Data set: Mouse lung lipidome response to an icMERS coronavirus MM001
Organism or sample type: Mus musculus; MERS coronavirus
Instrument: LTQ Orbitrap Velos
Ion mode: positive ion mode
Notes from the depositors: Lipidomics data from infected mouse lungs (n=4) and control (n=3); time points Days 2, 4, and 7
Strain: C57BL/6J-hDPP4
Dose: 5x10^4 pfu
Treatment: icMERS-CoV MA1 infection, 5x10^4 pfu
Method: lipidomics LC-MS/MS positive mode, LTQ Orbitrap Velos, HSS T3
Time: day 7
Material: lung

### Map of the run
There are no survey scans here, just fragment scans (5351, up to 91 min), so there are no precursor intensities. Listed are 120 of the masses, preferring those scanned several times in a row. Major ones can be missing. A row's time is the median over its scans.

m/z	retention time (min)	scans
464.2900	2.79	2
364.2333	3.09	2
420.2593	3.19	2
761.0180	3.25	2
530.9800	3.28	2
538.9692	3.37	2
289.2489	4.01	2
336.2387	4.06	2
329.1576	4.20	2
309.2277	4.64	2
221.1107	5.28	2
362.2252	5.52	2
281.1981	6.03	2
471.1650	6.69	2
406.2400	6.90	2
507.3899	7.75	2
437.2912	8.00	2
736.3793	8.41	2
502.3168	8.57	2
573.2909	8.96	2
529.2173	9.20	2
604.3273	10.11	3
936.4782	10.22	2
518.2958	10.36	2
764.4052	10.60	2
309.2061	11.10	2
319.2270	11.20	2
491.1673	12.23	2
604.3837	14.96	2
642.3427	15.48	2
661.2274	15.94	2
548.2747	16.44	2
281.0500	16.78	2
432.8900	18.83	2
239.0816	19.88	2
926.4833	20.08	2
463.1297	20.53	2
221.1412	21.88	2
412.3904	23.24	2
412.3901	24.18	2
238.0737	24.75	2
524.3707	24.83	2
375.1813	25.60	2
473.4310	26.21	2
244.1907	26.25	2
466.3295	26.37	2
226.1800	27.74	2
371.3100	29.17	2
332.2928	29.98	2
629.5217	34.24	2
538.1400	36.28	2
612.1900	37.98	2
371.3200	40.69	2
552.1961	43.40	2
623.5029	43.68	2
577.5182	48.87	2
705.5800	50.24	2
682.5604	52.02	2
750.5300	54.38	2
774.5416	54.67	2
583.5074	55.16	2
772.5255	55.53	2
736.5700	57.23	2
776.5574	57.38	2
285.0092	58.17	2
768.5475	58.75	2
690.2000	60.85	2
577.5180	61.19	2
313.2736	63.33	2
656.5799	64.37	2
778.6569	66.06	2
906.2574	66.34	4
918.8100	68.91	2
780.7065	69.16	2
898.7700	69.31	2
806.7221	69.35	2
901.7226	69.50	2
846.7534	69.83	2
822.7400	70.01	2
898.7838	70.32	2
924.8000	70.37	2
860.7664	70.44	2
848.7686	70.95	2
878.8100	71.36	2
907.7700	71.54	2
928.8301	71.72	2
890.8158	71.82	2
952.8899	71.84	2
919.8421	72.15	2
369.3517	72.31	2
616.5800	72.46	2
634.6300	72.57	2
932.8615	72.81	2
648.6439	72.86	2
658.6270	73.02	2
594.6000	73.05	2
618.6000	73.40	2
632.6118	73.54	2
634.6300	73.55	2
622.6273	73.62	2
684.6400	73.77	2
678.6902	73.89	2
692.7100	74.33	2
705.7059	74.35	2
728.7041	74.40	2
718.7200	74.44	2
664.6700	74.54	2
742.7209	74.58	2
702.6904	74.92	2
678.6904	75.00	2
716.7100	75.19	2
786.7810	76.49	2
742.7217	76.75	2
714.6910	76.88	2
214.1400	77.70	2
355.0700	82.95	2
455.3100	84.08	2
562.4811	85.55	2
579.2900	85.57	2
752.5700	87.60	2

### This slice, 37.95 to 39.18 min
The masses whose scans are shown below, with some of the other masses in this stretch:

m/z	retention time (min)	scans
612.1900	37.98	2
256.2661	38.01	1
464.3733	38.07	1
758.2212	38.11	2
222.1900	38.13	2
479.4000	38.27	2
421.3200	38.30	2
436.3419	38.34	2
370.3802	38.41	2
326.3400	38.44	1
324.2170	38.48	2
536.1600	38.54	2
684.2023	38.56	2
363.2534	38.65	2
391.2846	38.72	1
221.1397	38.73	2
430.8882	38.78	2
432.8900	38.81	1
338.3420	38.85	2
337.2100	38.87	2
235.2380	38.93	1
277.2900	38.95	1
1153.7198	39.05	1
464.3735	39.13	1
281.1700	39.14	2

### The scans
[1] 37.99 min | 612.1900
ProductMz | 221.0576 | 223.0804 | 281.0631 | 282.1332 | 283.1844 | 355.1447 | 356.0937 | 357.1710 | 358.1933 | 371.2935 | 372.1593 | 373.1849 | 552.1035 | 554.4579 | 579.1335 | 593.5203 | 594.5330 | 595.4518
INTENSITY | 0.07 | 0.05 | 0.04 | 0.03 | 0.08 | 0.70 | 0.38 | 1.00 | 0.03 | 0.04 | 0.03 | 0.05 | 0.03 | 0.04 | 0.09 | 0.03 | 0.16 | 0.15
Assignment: Best ion formula, uncertain: C27H34NO15+.
Peaks: 223.0804: C8H15O7+ | 357.1710: C21H25O5+ | 373.1849: C18H29O8+

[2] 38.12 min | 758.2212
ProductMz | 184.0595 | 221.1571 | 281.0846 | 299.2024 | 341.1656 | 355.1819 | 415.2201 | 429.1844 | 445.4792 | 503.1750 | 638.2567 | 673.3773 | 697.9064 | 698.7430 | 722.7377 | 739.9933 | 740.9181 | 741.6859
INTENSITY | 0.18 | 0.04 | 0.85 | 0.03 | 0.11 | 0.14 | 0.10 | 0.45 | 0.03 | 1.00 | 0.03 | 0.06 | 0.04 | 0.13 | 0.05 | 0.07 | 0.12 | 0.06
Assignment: Likely siloxane background ion. A better scan would help confirm this.

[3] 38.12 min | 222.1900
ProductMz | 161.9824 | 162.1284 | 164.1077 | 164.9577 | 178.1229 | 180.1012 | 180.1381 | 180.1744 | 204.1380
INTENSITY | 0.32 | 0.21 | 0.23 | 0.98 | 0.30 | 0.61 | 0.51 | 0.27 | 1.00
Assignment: Unknown.

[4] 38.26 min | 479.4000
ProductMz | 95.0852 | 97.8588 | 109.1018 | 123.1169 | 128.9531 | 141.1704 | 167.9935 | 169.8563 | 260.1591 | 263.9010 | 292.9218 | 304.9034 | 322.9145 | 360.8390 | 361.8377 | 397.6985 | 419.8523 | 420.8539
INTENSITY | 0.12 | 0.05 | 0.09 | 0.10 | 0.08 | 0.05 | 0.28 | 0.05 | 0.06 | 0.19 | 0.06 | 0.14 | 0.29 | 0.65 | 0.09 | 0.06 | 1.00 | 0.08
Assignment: Low-mass fragments fit 123.1169 C9H15+, 109.1018 C8H13+, 95.0852 C7H11+.

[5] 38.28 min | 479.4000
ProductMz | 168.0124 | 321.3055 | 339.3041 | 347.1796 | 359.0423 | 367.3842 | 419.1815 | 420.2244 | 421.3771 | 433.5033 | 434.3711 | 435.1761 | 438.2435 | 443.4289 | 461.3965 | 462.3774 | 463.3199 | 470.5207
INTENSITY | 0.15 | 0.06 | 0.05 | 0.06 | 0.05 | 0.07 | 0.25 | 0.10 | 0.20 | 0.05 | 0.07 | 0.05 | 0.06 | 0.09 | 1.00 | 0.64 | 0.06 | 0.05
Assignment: Best ion formula, uncertain: C32H51N2O+.

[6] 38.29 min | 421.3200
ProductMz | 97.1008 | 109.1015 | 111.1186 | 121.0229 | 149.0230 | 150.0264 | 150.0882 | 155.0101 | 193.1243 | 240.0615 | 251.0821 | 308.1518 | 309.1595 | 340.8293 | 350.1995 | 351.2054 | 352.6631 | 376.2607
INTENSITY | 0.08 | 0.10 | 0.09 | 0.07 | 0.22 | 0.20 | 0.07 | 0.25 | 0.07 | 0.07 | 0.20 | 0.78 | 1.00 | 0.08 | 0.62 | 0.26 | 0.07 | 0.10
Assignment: Low-mass fragments fit 109.1015 C8H13+, 97.1008 C7H13+.

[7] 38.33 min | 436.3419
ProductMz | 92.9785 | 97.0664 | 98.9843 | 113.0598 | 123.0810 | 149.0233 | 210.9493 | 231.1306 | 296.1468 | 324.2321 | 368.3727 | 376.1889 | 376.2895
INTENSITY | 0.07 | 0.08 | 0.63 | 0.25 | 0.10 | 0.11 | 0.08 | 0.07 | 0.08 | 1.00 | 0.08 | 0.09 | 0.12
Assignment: Best ion formula, uncertain: C26H46NO4+.

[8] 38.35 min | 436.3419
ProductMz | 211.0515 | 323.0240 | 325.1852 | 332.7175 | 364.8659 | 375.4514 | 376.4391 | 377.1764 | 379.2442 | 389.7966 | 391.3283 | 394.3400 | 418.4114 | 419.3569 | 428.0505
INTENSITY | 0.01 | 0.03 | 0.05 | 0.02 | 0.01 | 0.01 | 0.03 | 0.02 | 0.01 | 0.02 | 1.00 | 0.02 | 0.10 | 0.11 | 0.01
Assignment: Best ion formula, uncertain: C26H46NO4+. A better scan would help confirm this. Much of the strong signal is not assigned to this ion.

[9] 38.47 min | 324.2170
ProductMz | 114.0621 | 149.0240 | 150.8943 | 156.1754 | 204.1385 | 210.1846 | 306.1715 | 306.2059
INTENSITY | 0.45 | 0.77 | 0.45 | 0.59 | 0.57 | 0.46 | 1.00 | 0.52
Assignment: Best ion formula, uncertain: C18H30NO4+.
Peaks: 149.0240: C8H5O3+ | 156.1754: C10H22N+ | 204.1385: C13H18NO+ | 210.1846: C13H24NO+ | 306.2059: C18H28NO3+

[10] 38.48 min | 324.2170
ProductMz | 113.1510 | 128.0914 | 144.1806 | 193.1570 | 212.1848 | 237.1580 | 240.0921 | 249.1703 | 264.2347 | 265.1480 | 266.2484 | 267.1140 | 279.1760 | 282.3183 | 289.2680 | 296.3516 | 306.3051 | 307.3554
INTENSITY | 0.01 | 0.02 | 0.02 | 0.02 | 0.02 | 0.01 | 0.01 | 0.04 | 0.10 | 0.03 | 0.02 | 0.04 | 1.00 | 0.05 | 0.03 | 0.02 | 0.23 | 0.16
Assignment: Best ion formula, uncertain: C18H30NO4+. A better scan would help confirm this.

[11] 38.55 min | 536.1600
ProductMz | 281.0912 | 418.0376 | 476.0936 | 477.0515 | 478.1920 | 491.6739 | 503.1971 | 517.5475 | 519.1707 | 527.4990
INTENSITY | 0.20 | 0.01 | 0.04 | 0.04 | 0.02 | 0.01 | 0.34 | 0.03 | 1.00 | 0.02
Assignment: Likely siloxane background ion. A better scan would help confirm this.

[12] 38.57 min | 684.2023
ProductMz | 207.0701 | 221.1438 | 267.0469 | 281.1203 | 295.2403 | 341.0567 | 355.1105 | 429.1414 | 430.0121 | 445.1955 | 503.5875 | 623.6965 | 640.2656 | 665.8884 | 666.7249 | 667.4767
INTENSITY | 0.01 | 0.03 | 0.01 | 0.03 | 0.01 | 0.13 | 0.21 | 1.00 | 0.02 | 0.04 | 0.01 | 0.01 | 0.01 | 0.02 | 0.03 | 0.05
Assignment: Likely siloxane background ion. A better scan would help confirm this.

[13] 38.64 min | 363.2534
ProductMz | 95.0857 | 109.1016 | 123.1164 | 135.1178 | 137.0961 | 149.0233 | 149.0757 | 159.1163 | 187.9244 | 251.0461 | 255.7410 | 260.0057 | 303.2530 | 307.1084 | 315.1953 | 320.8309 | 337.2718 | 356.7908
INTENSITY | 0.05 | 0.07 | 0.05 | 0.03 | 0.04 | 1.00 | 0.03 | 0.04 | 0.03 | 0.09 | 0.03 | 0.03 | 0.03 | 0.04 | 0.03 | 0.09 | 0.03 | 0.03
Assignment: C22H35O4+; most likely C22H34O4 as [M+H]+. No structure assigned. Class: Benzene and substituted derivatives.
Structure candidates for C22H34O4 [M+H]+, most likely first: Diheptyl phthalate, CCCCCCCOC(=O)c1ccccc1C(=O)OCCCCCCC 9% | 2-tetradecoxycarbonylbenzoic acid, CCCCCCCCCCCCCCOC(=O)c1ccccc1C(=O)O 5% | Diisoheptyl phthalate, CC(C)CCCCOC(=O)c1ccccc1C(=O)OCCCCC(C)C 4% | something else 82%
Peaks: 95.0857: C7H11+ | 109.1016: C8H13+ | 123.1164: C9H15+ | 149.0233: C8H5O3+ | 159.1163: C12H15+

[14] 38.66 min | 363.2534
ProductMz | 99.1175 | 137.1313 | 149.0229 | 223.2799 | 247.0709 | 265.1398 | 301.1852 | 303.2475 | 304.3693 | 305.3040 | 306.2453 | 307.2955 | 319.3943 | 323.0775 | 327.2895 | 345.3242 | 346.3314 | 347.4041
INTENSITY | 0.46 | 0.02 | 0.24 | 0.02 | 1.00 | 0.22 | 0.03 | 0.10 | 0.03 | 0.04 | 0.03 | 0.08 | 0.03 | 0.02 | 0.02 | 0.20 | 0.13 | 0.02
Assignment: Best ion formula, uncertain: C22H35O4+. Much of the strong signal is not assigned to this ion.

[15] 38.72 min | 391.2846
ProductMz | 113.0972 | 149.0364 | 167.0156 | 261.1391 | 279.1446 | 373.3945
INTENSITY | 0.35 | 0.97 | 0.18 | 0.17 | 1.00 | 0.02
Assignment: Best ion formula, uncertain: C24H39O4+. Much of the strong signal is not assigned to this ion.

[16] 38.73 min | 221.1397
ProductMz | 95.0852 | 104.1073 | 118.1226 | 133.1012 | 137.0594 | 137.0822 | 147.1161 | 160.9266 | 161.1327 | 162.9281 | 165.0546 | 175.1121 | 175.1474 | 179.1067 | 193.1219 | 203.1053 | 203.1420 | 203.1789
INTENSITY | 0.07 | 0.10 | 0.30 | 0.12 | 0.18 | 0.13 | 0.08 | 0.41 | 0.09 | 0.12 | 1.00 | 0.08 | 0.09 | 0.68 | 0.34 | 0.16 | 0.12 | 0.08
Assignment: Low-mass fragments fit 161.1327 C12H17+, 147.1161 C11H15+, 118.1226 C6H16NO+.

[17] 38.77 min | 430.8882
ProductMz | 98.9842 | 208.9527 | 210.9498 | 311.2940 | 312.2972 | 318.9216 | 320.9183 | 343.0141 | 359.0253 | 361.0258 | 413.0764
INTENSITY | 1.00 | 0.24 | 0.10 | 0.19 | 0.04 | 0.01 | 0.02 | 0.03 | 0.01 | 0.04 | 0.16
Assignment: Likely inorganic or metal-containing ion.

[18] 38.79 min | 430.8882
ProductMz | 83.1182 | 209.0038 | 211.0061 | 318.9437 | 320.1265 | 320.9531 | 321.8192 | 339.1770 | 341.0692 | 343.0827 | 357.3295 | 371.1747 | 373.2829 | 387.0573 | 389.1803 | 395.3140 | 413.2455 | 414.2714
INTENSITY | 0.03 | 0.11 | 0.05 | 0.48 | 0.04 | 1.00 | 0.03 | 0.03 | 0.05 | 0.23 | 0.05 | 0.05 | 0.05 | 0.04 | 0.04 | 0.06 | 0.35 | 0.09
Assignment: Likely inorganic or metal-containing ion. A better scan would help confirm this.

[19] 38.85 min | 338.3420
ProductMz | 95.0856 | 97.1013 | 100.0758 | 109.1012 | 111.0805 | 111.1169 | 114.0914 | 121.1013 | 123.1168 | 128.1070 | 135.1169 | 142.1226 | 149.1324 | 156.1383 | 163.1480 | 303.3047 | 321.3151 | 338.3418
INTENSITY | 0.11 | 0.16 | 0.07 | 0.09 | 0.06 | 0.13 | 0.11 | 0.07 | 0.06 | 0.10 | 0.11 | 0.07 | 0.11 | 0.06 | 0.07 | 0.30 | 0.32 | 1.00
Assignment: C22H44NO+; most likely C22H43NO as [M+H]+. No structure assigned.
Peaks: 95.0856: C7H11+ | 97.1013: C7H13+ | 100.0758: C5H10NO+ | 109.1012: C8H13+ | 111.0805: C7H11O+ | 111.1169: C8H15+ | 114.0914: C6H12NO+ | 121.1013: C9H13+ | 123.1168: C9H15+ | 128.1070: C7H14NO+ | 135.1169: C10H15+ | 142.1226: C8H16NO+ | 149.1324: C11H17+ | 156.1383: C9H18NO+ | 163.1480: C12H19+ | 303.3047: C22H39+ | 321.3151: C22H41O+ | 338.3418: C22H44NO+ (precursor)

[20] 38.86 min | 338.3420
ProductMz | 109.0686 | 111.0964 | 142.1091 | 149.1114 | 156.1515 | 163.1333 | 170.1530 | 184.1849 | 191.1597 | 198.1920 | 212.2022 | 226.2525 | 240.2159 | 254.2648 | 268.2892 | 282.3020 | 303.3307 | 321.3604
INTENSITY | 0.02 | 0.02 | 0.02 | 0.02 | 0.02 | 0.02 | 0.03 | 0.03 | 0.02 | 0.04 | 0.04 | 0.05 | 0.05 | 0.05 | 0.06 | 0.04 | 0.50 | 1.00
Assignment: Ion formula C22H44NO+; adduct and structure open. A better scan would help confirm this. Much of the strong signal is not assigned to this ion.

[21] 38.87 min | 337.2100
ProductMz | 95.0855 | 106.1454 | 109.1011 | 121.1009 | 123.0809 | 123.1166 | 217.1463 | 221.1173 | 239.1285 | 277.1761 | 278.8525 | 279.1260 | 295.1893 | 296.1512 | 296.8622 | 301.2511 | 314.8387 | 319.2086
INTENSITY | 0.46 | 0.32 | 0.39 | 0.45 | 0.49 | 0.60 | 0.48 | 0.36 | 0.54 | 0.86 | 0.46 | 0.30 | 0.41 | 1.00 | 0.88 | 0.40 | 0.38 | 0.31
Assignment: Low-mass fragments fit 123.1166 C9H15+, 123.0809 C8H11O+, 121.1009 C9H13+, 109.1011 C8H13+, 95.0855 C7H11+.

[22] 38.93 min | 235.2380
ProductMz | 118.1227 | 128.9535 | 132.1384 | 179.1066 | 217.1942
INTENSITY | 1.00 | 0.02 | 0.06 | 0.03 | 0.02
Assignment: Ion formula C12H31N2O2+; adduct and structure open.
Peaks: 118.1227: C6H16NO+ | 132.1384: C7H18NO+

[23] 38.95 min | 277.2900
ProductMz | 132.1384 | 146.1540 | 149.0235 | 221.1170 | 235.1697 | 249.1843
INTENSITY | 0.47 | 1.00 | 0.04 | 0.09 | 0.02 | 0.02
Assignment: No confident match or formula.

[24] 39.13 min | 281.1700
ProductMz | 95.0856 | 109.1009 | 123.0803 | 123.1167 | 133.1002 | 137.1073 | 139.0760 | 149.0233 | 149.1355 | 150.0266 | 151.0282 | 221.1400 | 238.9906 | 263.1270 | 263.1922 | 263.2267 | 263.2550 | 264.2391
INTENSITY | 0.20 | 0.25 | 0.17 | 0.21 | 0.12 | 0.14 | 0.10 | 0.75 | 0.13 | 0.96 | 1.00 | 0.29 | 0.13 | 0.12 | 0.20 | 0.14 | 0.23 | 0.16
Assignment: Low-mass fragments fit 137.1073 C8H13N2+, 123.1167 C9H15+, 95.0856 C7H11+.

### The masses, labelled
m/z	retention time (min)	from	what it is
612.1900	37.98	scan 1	tentatively C27H34NO15+
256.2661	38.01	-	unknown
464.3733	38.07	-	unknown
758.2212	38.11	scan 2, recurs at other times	probably a siloxane background ion (perhaps background, or a peak's tail)
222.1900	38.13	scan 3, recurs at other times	unknown (perhaps background, or a peak's tail)
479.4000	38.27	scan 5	tentatively C32H51N2O+
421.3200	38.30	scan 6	unknown
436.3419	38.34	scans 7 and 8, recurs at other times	tentatively C26H46NO4+ (perhaps background, or a peak's tail)
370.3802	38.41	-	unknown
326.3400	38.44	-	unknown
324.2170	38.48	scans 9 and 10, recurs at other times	tentatively C18H30NO4+ (perhaps background, or a peak's tail)
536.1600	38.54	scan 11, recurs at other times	probably a siloxane background ion (perhaps background, or a peak's tail)
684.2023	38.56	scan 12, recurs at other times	probably a siloxane background ion (perhaps background, or a peak's tail)
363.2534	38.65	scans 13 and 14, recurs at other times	probably C22H34O4 [M+H]+ (perhaps background, or a peak's tail)
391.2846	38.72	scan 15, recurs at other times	tentatively C24H39O4+ (the spectrum may be mixed) (perhaps background, or a peak's tail)
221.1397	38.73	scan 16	unknown
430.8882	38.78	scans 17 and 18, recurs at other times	probably an inorganic or metal-containing ion (perhaps background, or a peak's tail)
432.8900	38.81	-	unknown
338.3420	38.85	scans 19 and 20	probably C22H43NO [M+H]+
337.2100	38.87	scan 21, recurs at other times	unknown (perhaps background, or a peak's tail)
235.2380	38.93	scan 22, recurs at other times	C12H31N2O2+ (perhaps background, or a peak's tail)
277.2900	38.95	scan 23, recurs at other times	unknown (perhaps background, or a peak's tail)
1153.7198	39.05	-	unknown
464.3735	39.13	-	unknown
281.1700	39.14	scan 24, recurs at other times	unknown (perhaps background, or a peak's tail)